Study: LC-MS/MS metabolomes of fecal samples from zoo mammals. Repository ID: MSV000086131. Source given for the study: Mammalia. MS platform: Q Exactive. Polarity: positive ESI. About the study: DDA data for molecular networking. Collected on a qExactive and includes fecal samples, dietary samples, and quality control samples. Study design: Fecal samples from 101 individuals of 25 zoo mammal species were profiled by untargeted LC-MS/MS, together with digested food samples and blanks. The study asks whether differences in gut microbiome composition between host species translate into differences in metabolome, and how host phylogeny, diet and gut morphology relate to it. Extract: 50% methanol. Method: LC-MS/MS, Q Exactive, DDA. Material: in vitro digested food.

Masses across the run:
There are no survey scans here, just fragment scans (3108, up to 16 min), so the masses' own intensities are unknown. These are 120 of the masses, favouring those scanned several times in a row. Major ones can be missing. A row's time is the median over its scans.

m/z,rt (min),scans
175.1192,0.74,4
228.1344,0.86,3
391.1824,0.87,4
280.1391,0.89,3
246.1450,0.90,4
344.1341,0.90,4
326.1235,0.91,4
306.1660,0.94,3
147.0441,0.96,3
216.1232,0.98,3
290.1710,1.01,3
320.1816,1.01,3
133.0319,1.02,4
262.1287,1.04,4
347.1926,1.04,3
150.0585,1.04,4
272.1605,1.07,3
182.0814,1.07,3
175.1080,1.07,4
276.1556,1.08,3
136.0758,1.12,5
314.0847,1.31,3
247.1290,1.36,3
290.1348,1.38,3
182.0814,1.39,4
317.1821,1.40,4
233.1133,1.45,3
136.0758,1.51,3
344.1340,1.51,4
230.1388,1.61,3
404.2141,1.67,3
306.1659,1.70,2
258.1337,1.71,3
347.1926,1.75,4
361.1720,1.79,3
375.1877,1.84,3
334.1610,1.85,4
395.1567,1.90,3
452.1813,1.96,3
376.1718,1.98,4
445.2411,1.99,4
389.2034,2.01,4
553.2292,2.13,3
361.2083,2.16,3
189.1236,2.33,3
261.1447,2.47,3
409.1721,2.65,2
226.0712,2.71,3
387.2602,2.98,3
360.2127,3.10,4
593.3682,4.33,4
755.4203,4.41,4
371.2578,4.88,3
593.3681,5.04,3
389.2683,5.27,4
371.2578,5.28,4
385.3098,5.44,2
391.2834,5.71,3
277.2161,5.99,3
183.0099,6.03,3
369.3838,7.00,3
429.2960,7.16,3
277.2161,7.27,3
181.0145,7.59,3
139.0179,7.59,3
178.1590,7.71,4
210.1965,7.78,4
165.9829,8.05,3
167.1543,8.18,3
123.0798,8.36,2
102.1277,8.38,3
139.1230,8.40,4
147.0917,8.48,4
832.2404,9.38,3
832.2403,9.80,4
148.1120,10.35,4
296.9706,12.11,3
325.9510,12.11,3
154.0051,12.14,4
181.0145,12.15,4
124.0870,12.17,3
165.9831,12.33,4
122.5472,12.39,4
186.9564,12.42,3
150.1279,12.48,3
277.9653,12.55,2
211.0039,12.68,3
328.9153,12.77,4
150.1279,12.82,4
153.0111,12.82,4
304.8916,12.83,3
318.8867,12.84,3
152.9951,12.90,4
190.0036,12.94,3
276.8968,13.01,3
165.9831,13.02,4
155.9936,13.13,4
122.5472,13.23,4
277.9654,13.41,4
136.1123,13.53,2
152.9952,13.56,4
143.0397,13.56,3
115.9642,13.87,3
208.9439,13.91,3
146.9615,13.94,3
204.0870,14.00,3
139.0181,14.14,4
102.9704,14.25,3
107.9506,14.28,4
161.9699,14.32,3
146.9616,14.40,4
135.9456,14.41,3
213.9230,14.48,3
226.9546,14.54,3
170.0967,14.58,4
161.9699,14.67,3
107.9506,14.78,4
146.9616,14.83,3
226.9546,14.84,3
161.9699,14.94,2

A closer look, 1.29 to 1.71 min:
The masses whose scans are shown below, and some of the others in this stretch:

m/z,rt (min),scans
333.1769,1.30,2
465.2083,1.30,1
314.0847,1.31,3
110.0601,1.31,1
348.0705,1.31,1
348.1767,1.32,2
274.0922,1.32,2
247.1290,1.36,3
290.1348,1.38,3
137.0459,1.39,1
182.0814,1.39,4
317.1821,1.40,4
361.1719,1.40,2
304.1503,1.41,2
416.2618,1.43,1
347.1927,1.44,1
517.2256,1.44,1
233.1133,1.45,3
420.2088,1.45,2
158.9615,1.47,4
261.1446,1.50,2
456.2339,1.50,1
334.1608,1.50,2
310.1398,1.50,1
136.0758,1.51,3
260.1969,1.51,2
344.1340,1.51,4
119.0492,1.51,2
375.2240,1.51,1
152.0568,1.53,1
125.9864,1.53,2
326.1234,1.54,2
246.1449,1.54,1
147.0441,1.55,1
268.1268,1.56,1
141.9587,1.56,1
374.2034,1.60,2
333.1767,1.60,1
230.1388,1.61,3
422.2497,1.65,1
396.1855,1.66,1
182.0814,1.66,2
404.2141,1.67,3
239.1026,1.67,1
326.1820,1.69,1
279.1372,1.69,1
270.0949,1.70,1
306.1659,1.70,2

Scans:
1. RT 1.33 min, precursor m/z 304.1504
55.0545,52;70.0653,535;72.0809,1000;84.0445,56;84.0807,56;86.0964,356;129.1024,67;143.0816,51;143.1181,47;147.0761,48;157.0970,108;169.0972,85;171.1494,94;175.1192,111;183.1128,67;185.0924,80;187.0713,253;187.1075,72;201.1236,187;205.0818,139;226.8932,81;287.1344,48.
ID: Likely formula C12H21N3O6 ([M+H]+, ion C12H22N3O6+).
Peak assignments: 205.0818 C7H13N2O5+ (loss of C5H9NO); 201.1236 C9H17N2O3+ (loss of C3H5NO3); 187.1075 C8H15N2O3+ (loss of C4H7NO3); 187.0713 C7H11N2O4+ (loss of C5H11NO2); 185.0924 C8H13N2O3+ (loss of C4H9NO3); 183.1128 C9H15N2O2+ (loss of C3H7NO4); 171.1494 C9H19N2O+ (loss of C3H3NO5); 169.0972 C8H13N2O2+ (loss of C4H9NO4); 157.0970 C7H13N2O2+ (loss of C5H9NO4); 147.0761 C5H11N2O3+ (loss of C7H11NO3); 143.1181 C7H15N2O+ (loss of C5H7NO5); 143.0816 C6H11N2O2+ (loss of C6H11NO4); 129.1024 C6H13N2O+ (loss of C6H9NO5); 86.0964 C5H12N+; 84.0807 C5H10N+; 84.0445 C4H6NO+; 72.0809 C4H10N+; 70.0653 C4H8N+; 55.0545 C4H7+
Candidates for C12H21N3O6 [M+H]+, with the chance of each: Val-Glu-Gly, CC(C)C(N)C(=O)NC(CCC(=O)O)C(=O)NCC(=O)O, p=0.13; other, p=0.87

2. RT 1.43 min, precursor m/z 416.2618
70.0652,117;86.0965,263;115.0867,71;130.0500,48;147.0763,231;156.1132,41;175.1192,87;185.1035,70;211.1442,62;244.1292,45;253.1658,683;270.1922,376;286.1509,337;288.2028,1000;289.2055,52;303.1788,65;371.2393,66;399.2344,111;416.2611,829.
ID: [M+H]+ of C17H33N7O5; a weak lead is Ile-Arg-Gln, CCC(C)C(N)C(=O)NC(CCCN=C(N)N)C(=O)NC(CCC(N)=O)C(=O)O or something close to it. Class: Polypeptides.
Peak assignments: 416.2611 C17H34N7O5+ precursor; 399.2344 C17H31N6O5+ (loss of NH3); 371.2393 C16H31N6O4+ (loss of CH3NO); 288.2028 C12H26N5O3+ (loss of C5H8N2O2); 286.1509 C11H20N5O4+ (loss of C6H14N2O); 270.1922 C12H24N5O2+ (loss of C5H10N2O3); 253.1658 C12H21N4O2+ (loss of C5H13N3O3); 244.1292 C10H18N3O4+ (loss of C7H16N4O); 211.1442 C11H19N2O2+; 185.1035 C7H13N4O2+; 175.1192 C6H15N4O2+; 156.1132 C7H14N3O+; 147.0763 C5H11N2O3+; 130.0500 C5H8NO3+; 115.0867 C5H11N2O+; 86.0965 C5H12N+; 70.0652 C4H8N+

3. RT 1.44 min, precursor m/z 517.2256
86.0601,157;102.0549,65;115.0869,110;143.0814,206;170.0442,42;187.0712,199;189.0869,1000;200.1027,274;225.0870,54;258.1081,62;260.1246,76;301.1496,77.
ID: Likely formula C20H32N6O10 ([M+H]+, ion C20H33N6O10+).
Peak assignments: 260.1246 C10H18N3O5+; 258.1081 C10H16N3O5+; 225.0870 C10H13N2O4+; 200.1027 C8H14N3O3+; 189.0869 C7H13N2O4+; 187.0712 C7H11N2O4+; 170.0442 C7H8NO4+; 143.0814 C6H11N2O2+; 115.0869 C5H11N2O+; 102.0549 C4H8NO2+; 86.0601 C4H8NO+

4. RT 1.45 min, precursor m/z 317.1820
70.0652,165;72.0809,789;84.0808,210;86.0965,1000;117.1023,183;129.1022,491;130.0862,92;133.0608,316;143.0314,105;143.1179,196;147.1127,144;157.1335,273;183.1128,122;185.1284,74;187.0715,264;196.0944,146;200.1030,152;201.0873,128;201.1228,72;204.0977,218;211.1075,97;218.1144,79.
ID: Likely formula C13H24N4O5 ([M+H]+, ion C13H25N4O5+).
Peak assignments: 218.1144 C8H16N3O4+ (loss of C5H9NO); 211.1075 C10H15N2O3+ (loss of C3H10N2O2); 204.0977 C7H14N3O4+ (loss of C6H11NO); 201.1228 C9H17N2O3+ (loss of C4H8N2O2); 201.0873 C8H13N2O4+ (loss of C5H12N2O); 200.1030 C8H14N3O3+ (loss of C5H11NO2); 187.0715 C7H11N2O4+ (loss of C6H14N2O); 185.1284 C9H17N2O2+ (loss of C4H8N2O3); 183.1128 C9H15N2O2+ (loss of C4H10N2O3); 157.1335 C8H17N2O+ (loss of C5H8N2O4); 147.1127 C6H15N2O2+ (loss of C7H10N2O3); 143.1179 C7H15N2O+ (loss of C6H10N2O4); 133.0608 C4H9N2O3+ (loss of C9H16N2O2); 130.0862 C6H12NO2+ (loss of C7H13N3O3); 129.1022 C6H13N2O+ (loss of C7H12N2O4); 117.1023 C5H13N2O+; 86.0965 C5H12N+; 84.0808 C5H10N+; 72.0809 C4H10N+; 70.0652 C4H8N+

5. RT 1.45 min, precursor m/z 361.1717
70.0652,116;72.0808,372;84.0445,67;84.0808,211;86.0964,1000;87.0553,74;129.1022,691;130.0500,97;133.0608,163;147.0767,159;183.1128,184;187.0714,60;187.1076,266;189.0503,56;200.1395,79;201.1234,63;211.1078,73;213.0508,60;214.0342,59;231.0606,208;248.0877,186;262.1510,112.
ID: Likely formula C14H24N4O7 ([M+H]+, ion C14H25N4O7+). Class: Polypeptides.
Peak assignments: 248.0877 C8H14N3O6+ (loss of C6H11NO); 231.0606 C8H11N2O6+ (loss of C6H14N2O); 214.0342 C8H8NO6+ (loss of C6H17N3O); 213.0508 C8H9N2O5+ (loss of C6H16N2O2); 211.1078 C10H15N2O3+ (loss of C4H10N2O4); 201.1234 C9H17N2O3+ (loss of C5H8N2O4); 200.1395 C9H18N3O2+ (loss of C5H7NO5); 189.0503 C6H9N2O5+ (loss of C8H16N2O2); 187.1076 C8H15N2O3+ (loss of C6H10N2O4); 187.0714 C7H11N2O4+ (loss of C7H14N2O3); 183.1128 C9H15N2O2+ (loss of C5H10N2O5); 147.0767 C5H11N2O3+; 133.0608 C4H9N2O3+; 130.0500 C5H8NO3+; 129.1022 C6H13N2O+; 87.0553 C3H7N2O+; 86.0964 C5H12N+; 84.0808 C5H10N+; 84.0445 C4H6NO+; 72.0808 C4H10N+; 70.0652 C4H8N+
Candidates for C14H24N4O7 [M+H]+, with the chance of each: Leu-Asn-Asp, CC(C)CC(N)C(=O)NC(CC(N)=O)C(=O)NC(CC(=O)O)C(=O)O, p=0.11; Ile-Asn-Asp, CCC(C)C(N)C(=O)NC(CC(N)=O)C(=O)NC(CC(=O)O)C(=O)O, p=0.06; other, p=0.83

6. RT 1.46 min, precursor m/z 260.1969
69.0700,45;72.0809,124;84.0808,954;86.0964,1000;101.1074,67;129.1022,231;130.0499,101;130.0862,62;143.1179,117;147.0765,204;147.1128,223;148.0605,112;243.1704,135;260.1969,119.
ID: Likely formula C12H25N3O3 ([M+H]+, ion C12H26N3O3+). Class: Carboxylic acids and derivatives.
Peak assignments: 260.1969 C12H26N3O3+ precursor; 243.1704 C12H23N2O3+ (loss of NH3); 147.1128 C6H15N2O2+ (loss of C6H11NO); 147.0765 C5H11N2O3+ (loss of C7H15N); 143.1179 C7H15N2O+ (loss of C5H11NO2); 130.0862 C6H12NO2+ (loss of C6H14N2O); 130.0499 C5H8NO3+ (loss of C7H18N2); 129.1022 C6H13N2O+ (loss of C6H13NO2); 101.1074 C5H13N2+ (loss of C7H13NO3); 86.0964 C5H12N+ (loss of C7H14N2O3); 84.0808 C5H10N+ (loss of C7H16N2O3); 72.0809 C4H10N+ (loss of C8H16N2O3); 69.0700 C5H9+ (loss of C7H17N3O3)
Candidates for C12H25N3O3 [M+H]+, with the chance of each: isoleucyl-lysine, CCC(C)C(N)C(=O)NC(CCCCN)C(=O)O, p=0.17; leucyllysine, CC(C)CC(N)C(=O)NC(CCCCN)C(=O)O, p=0.10; H-Lys-Leu-OH, CC(C)CC(NC(=O)C(N)CCCCN)C(=O)O, p=0.04; Lysyl-Isoleucine, CCC(C)C(NC(=O)C(N)CCCCN)C(=O)O, p=0.04; other, p=0.65

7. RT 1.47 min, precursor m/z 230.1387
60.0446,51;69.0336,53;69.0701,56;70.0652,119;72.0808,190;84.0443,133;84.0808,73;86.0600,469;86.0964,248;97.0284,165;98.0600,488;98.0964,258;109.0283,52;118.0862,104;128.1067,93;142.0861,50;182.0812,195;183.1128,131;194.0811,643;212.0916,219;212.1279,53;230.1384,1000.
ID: The ion is C11H20NO4+.
Peak assignments: 230.1384 C11H20NO4+ precursor; 212.1279 C11H18NO3+ (loss of H2O); 182.0812 C9H12NO3+; 142.0861 C7H12NO2+ (loss of C4H8O2); 128.1067 C7H14NO+ (loss of C4H6O3); 118.0862 C5H12NO2+ (loss of C6H8O2); 109.0283 C6H5O2+; 98.0964 C6H12N+ (loss of C5H8O4); 98.0600 C5H8NO+ (loss of C6H12O3); 97.0284 C5H5O2+ (loss of C6H15NO2); 86.0964 C5H12N+ (loss of C6H8O4); 86.0600 C4H8NO+ (loss of C7H12O3); 84.0808 C5H10N+ (loss of C6H10O4); 84.0443 C4H6NO+ (loss of C7H14O3); 72.0808 C4H10N+ (loss of C7H10O4); 70.0652 C4H8N+ (loss of C7H12O4); 69.0701 C5H9+ (loss of C6H11NO4); 69.0336 C4H5O+ (loss of C7H15NO3); 60.0446 C2H6NO+ (loss of C9H14O3)

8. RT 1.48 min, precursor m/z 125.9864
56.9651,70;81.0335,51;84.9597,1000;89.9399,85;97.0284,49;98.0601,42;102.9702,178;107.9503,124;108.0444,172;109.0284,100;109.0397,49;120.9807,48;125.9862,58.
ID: Probably not a sample metabolite as such: calcium adduct ion, CaC3H4NO2+.

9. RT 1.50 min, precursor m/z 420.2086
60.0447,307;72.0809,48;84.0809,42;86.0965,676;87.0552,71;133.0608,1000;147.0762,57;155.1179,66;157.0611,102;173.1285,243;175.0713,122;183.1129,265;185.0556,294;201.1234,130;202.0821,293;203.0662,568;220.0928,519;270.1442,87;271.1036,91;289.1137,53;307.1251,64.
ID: Likely formula C16H29N5O8 ([M+H]+, ion C16H30N5O8+). Class: Polypeptides.
Peak assignments: 307.1251 C10H19N4O7+ (loss of C6H11NO); 289.1137 C10H17N4O6+ (loss of C6H13NO2); 271.1036 C10H15N4O5+ (loss of C6H15NO3); 270.1442 C12H20N3O4+ (loss of C4H10N2O4); 220.0928 C7H14N3O5+; 203.0662 C7H11N2O5+; 202.0821 C7H12N3O4+; 201.1234 C9H17N2O3+; 185.0556 C7H9N2O4+; 183.1129 C9H15N2O2+; 175.0713 C6H11N2O4+; 173.1285 C8H17N2O2+; 157.0611 C6H9N2O3+; 155.1179 C8H15N2O+; 147.0762 C5H11N2O3+; 133.0608 C4H9N2O3+; 87.0552 C3H7N2O+; 86.0965 C5H12N+; 84.0809 C5H10N+; 72.0809 C4H10N+; 60.0447 C2H6NO+
Candidates for C16H29N5O8 [M+H]+, with the chance of each: CC(C)CC(N)C(=O)NC(CO)C(=O)NC(CO)C(=O)NC(CC(N)=O)C(=O)O (in silico), p=0.15; CCC(C)C(N)C(=O)NC(CO)C(=O)NC(CO)C(=O)NC(CC(N)=O)C(=O)O (in silico), p=0.03; other, p=0.82

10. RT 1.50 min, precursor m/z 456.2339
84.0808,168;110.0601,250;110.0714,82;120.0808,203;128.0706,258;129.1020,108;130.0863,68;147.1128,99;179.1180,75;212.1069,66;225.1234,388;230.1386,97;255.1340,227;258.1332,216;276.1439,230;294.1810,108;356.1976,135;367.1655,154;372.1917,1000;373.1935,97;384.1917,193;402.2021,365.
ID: Likely formula C21H33N3O8 ([M+H]+, ion C21H34N3O8+). Class: Carboxylic acids and derivatives.
Peak assignments: 402.2021 C21H28N3O5+ (loss of 3 H2O); 384.1917 C21H26N3O4+; 372.1917 C20H26N3O4+; 367.1655 C21H23N2O4+; 356.1976 C20H26N3O3+; 294.1810 C15H24N3O3+ (loss of C6H10O5); 276.1439 C12H22NO6+ (loss of C9H12N2O2); 258.1332 C12H20NO5+ (loss of C9H14N2O3); 255.1340 C12H19N2O4+; 230.1386 C11H20NO4+; 225.1234 C11H17N2O3+; 212.1069 C14H14NO+; 179.1180 C10H15N2O+; 147.1128 C6H15N2O2+; 130.0863 C6H12NO2+; 129.1020 C6H13N2O+; 128.0706 C6H10NO2+; 120.0808 C8H10N+; 110.0714 C5H8N3+; 110.0601 C6H8NO+; 84.0808 C5H10N+

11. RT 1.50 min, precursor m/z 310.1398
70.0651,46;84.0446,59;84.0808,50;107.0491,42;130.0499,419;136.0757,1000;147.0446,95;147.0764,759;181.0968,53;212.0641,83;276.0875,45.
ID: Likely tyrosylglutamine, NC(=O)CCC(NC(=O)C(N)Cc1ccc(O)cc1)C(=O)O or a close isomer (C14H19N3O5, [M+H]+). Class: Carboxylic acids and derivatives.
Peak assignments: 181.0968 C9H13N2O2+ (loss of C5H7NO3); 147.0764 C5H11N2O3+ (loss of C9H9NO2); 147.0446 C9H7O2+ (loss of C5H13N3O3); 136.0757 C8H10NO+ (loss of C6H10N2O4); 130.0499 C5H8NO3+ (loss of C9H12N2O2); 107.0491 C7H7O+; 84.0808 C5H10N+; 84.0446 C4H6NO+; 70.0651 C4H8N+

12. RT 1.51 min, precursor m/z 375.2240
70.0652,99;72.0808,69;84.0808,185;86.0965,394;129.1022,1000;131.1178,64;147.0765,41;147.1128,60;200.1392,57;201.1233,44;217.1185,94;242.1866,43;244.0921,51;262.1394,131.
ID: [M+H]+ of C16H30N4O6; a weak lead is Asp-Lys-Leu, CC(C)CC(NC(=O)C(CCCCN)NC(=O)C(N)CC(=O)O)C(=O)O or something close to it. Class: Polypeptides.
Peak assignments: 262.1394 C10H20N3O5+ (loss of C6H11NO); 244.0921 C9H14N3O5+ (loss of C7H17NO); 242.1866 C12H24N3O2+ (loss of C4H7NO4); 217.1185 C9H17N2O4+ (loss of C7H14N2O2); 201.1233 C9H17N2O3+ (loss of C7H14N2O3); 200.1392 C9H18N3O2+ (loss of C7H13NO4); 147.1128 C6H15N2O2+; 147.0765 C5H11N2O3+; 131.1178 C6H15N2O+; 129.1022 C6H13N2O+; 86.0965 C5H12N+; 84.0808 C5H10N+; 72.0808 C4H10N+; 70.0652 C4H8N+

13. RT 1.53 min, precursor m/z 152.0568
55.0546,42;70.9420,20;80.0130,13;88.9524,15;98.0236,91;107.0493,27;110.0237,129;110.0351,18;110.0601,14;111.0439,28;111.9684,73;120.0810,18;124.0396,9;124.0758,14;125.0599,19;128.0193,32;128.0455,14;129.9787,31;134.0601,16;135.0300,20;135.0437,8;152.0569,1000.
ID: Ion formula probably C5H6N5O+. The call may need more than this one scan.

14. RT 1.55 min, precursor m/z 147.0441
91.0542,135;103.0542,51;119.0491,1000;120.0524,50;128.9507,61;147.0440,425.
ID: The ion is C9H7O2+. Possibly formed in the source.
Peak assignments: 147.0440 C9H7O2+ precursor; 119.0491 C8H7O+ (loss of CO); 103.0542 C8H7+ (loss of CO2); 91.0542 C7H7+ (loss of C2O2)

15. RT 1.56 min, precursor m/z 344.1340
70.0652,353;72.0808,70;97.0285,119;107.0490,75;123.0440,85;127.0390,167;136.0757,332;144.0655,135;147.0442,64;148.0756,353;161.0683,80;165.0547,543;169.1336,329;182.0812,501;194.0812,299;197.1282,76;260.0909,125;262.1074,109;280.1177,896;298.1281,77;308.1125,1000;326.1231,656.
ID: Likely N-Fructosyl tyrosine, O=C(O)C(Cc1ccc(O)cc1)NCC1(O)OC(CO)C(O)C1O or a close isomer (C15H21NO8, [M+H]+). Class: Carboxylic acids and derivatives.
Peak assignments: 326.1231 C15H20NO7+ (loss of H2O); 308.1125 C15H18NO6+ (loss of 2 H2O); 298.1281 C14H20NO6+ (loss of CH2O2); 280.1177 C14H18NO5+ (loss of CH2O2 + H2O); 262.1074 C14H16NO4+; 260.0909 C14H14NO4+; 194.0812 C10H12NO3+ (loss of C5H10O5); 182.0812 C9H12NO3+ (loss of C6H10O5); 165.0547 C9H9O3+ (loss of C6H13NO5); 148.0756 C9H10NO+ (loss of C6H12O7); 147.0442 C9H7O2+ (loss of C6H15NO6); 144.0655 C6H10NO3+; 136.0757 C8H10NO+; 127.0390 C6H7O3+; 123.0440 C7H7O2+; 107.0490 C7H7O+; 97.0285 C5H5O2+; 72.0808 C4H10N+; 70.0652 C4H8N+
Candidates for C15H21NO8 [M+H]+, with the chance of each: N-Fructosyl tyrosine, O=C(O)C(Cc1ccc(O)cc1)NCC1(O)OC(CO)C(O)C1O, p=0.27; N-(1-deoxy-fructopyranos-1-yl)-tyrosine betaine, O=C(O)C(Cc1ccc(O)cc1)NCC1(O)OCC(O)C(O)C1O, p=0.15; O=C(O)C(Cc1ccc(O)cc1)NCC(=O)C(O)C(O)C(O)CO, p=0.03; other, p=0.55

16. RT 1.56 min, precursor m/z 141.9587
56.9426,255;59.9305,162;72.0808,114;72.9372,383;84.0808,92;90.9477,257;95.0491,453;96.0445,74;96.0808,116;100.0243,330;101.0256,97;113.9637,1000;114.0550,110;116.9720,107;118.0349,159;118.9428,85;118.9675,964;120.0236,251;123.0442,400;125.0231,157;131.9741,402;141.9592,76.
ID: Reads as inorganic or metal-containing ion.

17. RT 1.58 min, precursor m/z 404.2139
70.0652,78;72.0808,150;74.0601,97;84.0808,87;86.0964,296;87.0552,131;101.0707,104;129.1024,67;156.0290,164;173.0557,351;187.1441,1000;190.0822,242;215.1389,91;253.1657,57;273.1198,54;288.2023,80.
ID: Likely formula C16H29N5O7 ([M+H]+, ion C16H30N5O7+). Class: Polypeptides.
Peak assignments: 288.2023 C12H26N5O3+ (loss of C4H4O4); 273.1198 C10H17N4O5+ (loss of C6H13NO2); 253.1657 C12H21N4O2+ (loss of C4H9NO5); 215.1389 C10H19N2O3+ (loss of C6H11N3O4); 190.0822 C6H12N3O4+; 187.1441 C9H19N2O2+; 173.0557 C6H9N2O4+; 156.0290 C6H6NO4+; 129.1024 C6H13N2O+; 101.0707 C4H9N2O+; 87.0552 C3H7N2O+; 86.0964 C5H12N+; 84.0808 C5H10N+; 74.0601 C3H8NO+; 72.0808 C4H10N+; 70.0652 C4H8N+
Candidates for C16H29N5O7 [M+H]+, with the chance of each: CC(C)CC(NC(=O)C(N)C(C)O)C(=O)NC(CC(N)=O)C(=O)NCC(=O)O (in silico), p=0.08; CCC(C)C(NC(=O)C(N)C(C)O)C(=O)NC(CC(N)=O)C(=O)NCC(=O)O (in silico), p=0.04; other, p=0.88

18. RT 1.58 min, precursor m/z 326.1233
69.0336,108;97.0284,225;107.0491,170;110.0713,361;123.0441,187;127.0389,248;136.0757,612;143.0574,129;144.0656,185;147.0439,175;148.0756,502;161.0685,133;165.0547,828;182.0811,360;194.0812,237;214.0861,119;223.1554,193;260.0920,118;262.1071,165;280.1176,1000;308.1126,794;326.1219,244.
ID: Comes out with scan 15, and together they fit one molecule, C15H21NO8, as [M+H]+ there and [M+H-H2O]+ here. That would make the ion C15H20NO7+.
Peak assignments: 326.1219 C15H20NO7+ precursor; 308.1126 C15H18NO6+ (loss of H2O); 280.1176 C14H18NO5+ (loss of CH2O2); 262.1071 C14H16NO4+ (loss of CH2O2 + H2O); 260.0920 C14H14NO4+; 214.0861 C13H12NO2+; 194.0812 C10H12NO3+ (loss of C5H8O4); 182.0811 C9H12NO3+ (loss of C6H8O4); 165.0547 C9H9O3+ (loss of C6H11NO4); 148.0756 C9H10NO+ (loss of C6H10O6); 147.0439 C9H7O2+ (loss of C6H13NO5); 144.0656 C6H10NO3+ (loss of C9H10O4); 136.0757 C8H10NO+ (loss of C7H10O6); 127.0389 C6H7O3+ (loss of C9H13NO4); 123.0441 C7H7O2+; 107.0491 C7H7O+; 97.0284 C5H5O2+; 69.0336 C4H5O+

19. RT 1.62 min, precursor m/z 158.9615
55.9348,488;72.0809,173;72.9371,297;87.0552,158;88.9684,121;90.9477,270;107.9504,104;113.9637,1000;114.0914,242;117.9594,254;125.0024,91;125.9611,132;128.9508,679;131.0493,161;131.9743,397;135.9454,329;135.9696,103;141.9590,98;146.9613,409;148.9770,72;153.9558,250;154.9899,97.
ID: Reads as salt cluster ion.

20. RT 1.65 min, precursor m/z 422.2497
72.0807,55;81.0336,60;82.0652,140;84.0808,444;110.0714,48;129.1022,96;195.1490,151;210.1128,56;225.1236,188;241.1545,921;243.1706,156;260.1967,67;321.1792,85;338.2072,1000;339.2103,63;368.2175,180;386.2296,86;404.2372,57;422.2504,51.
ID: Likely formula C18H35N3O8 ([M+H]+, ion C18H36N3O8+). Class: Carboxylic acids and derivatives.
Peak assignments: 422.2504 C18H36N3O8+ precursor; 386.2296 C18H32N3O6+ (loss of 2 H2O); 368.2175 C18H30N3O5+ (loss of 3 H2O); 338.2072 C17H28N3O4+; 260.1967 C12H26N3O3+ (loss of C6H10O5); 243.1706 C12H23N2O3+ (loss of C6H13NO5); 241.1545 C12H21N2O3+ (loss of C6H15NO5); 225.1236 C11H17N2O3+; 210.1128 C11H16NO3+; 195.1490 C11H19N2O+; 129.1022 C6H13N2O+; 110.0714 C5H8N3+; 84.0808 C5H10N+; 82.0652 C5H8N+; 81.0336 C5H5O+; 72.0807 C4H10N+

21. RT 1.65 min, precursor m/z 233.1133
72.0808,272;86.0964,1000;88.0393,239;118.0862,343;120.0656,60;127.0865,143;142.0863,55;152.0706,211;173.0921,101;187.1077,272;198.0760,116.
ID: Likely formula C9H16N2O5 ([M+H]+, ion C9H17N2O5+). Class: Carboxylic acids and derivatives.
Peak assignments: 198.0760 C9H12NO4+ (loss of H2O + NH3); 187.1077 C8H15N2O3+ (loss of CH2O2); 173.0921 C7H13N2O3+ (loss of C2H4O2); 152.0706 C8H10NO2+; 142.0863 C7H12NO2+ (loss of C2H5NO3); 127.0865 C6H11N2O+ (loss of C3H6O4); 120.0656 C4H10NO3+ (loss of C5H7NO2); 118.0862 C5H12NO2+ (loss of C4H5NO3); 88.0393 C3H6NO2+ (loss of C6H11NO3); 86.0964 C5H12N+ (loss of C4H5NO5); 72.0808 C4H10N+ (loss of C5H7NO5)
Candidates for C9H16N2O5 [M+H]+, with the chance of each: Aspartyl-Valine, CC(C)C(NC(=O)C(N)CC(=O)O)C(=O)O, p=0.18; other, p=0.82

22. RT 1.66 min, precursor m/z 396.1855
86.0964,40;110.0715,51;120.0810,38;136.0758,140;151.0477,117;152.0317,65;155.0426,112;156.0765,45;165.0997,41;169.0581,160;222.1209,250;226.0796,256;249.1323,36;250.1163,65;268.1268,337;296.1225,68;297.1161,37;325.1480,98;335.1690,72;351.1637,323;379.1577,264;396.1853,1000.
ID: Likely formula C15H27N5O6 ([M+Na]+, ion C15H27N5NaO6+). Class: Polypeptides.
Peak assignments: 396.1853 C15H27N5NaO6+ precursor; 379.1577 C15H24N4NaO6+ (loss of NH3); 351.1637 C14H24N4NaO5+ (loss of CH3NO); 335.1690 C14H24N4NaO4+ (loss of CH3NO2); 325.1480 C12H22N4NaO5+ (loss of C3H5NO); 297.1161 C10H18N4NaO5+ (loss of C5H9NO); 296.1225 C11H19N3NaO5+ (loss of C4H8N2O); 268.1268 C10H19N3NaO4+ (loss of C5H8N2O2); 250.1163 C10H17N3NaO3+ (loss of C5H10N2O3); 226.0796 C7H13N3NaO4+ (loss of C8H14N2O2); 222.1209 C9H17N3NaO2+ (loss of C6H10N2O4); 169.0581 C5H10N2NaO3+; 165.0997 C7H14N2NaO+; 156.0765 C6H10N3O2+; 155.0426 C4H8N2NaO3+; 152.0317 C5H7NNaO3+; 151.0477 C5H8N2NaO2+; 136.0758 C8H10NO+; 120.0810 C8H10N+; 110.0715 C5H8N3+; 86.0964 C5H12N+

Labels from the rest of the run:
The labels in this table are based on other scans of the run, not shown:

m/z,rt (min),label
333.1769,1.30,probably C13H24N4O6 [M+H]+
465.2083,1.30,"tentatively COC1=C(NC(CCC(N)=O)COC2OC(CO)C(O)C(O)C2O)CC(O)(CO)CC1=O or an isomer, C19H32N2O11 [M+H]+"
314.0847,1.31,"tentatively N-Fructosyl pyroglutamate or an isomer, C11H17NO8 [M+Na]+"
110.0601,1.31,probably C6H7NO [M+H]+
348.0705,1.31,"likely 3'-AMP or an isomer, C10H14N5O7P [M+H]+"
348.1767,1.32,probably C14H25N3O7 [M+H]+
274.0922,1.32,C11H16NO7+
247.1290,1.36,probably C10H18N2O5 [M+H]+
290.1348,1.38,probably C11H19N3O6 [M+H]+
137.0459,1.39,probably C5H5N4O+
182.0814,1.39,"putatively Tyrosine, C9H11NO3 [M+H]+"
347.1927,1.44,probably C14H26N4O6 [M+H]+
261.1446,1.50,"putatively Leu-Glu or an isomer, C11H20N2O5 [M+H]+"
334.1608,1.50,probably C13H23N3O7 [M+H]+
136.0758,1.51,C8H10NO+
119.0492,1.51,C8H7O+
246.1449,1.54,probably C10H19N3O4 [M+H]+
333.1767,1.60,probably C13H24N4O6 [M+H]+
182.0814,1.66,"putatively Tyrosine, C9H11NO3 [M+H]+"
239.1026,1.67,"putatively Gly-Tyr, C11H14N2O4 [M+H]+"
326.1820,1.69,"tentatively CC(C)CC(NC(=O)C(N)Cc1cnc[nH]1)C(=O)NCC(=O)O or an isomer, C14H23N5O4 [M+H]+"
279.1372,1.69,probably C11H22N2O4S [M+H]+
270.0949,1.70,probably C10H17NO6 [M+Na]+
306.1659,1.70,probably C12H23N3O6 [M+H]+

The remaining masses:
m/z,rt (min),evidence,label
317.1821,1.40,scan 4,probably C13H24N4O5 [M+H]+
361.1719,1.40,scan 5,probably C14H24N4O7 [M+H]+
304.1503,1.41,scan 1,probably C12H21N3O6 [M+H]+
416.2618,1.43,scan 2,"tentatively Ile-Arg-Gln or an isomer, C17H33N7O5 [M+H]+"
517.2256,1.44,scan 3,probably C20H32N6O10 [M+H]+
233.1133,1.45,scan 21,probably C9H16N2O5 [M+H]+
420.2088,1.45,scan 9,probably C16H29N5O8 [M+H]+
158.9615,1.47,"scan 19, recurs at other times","probably a salt cluster ion (perhaps background, or a peak's tail)"
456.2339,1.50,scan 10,probably C21H33N3O8 [M+H]+
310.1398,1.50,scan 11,"likely tyrosylglutamine or an isomer, C14H19N3O5 [M+H]+"
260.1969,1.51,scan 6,probably C12H25N3O3 [M+H]+
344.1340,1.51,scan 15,"likely N-Fructosyl tyrosine or an isomer, C15H21NO8 [M+H]+"
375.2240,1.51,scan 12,"tentatively Asp-Lys-Leu or an isomer, C16H30N4O6 [M+H]+"
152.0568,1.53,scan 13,tentatively C5H6N5O+
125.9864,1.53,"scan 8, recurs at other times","probably a calcium adduct ion (perhaps background, or a peak's tail)"
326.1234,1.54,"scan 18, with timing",probably [M+H-H2O]+ of the molecule that gives 344.1340 (likely N-Fructosyl tyrosine or an isomer)
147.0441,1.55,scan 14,C9H7O2+
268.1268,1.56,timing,probably [M+Na]+ of the molecule that gives 246.1449 (C10H19N3O4)
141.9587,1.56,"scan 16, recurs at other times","probably an inorganic or metal-containing ion (perhaps background, or a peak's tail)"
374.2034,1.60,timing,probably [M+H]+ of the molecule that gives 396.1855 (C15H27N5O6)
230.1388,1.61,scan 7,C11H20NO4+
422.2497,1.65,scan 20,probably C18H35N3O8 [M+H]+
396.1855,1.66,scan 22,probably C15H27N5O6 [M+Na]+
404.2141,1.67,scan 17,probably C16H29N5O7 [M+H]+

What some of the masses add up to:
- At 1.51 min, 2 masses probably come from one molecule, likely N-Fructosyl tyrosine or an isomer (C15H21NO8): 344.1340 [M+H]+ and 326.1234 [M+H-H2O]+.
- At 1.54 min, 2 masses probably come from one molecule, C10H19N3O4: 246.1449 [M+H]+ and 268.1268 [M+Na]+.
- At 1.66 min, 2 masses probably come from one molecule, C15H27N5O6: 396.1855 [M+Na]+ and 374.2034 [M+H]+.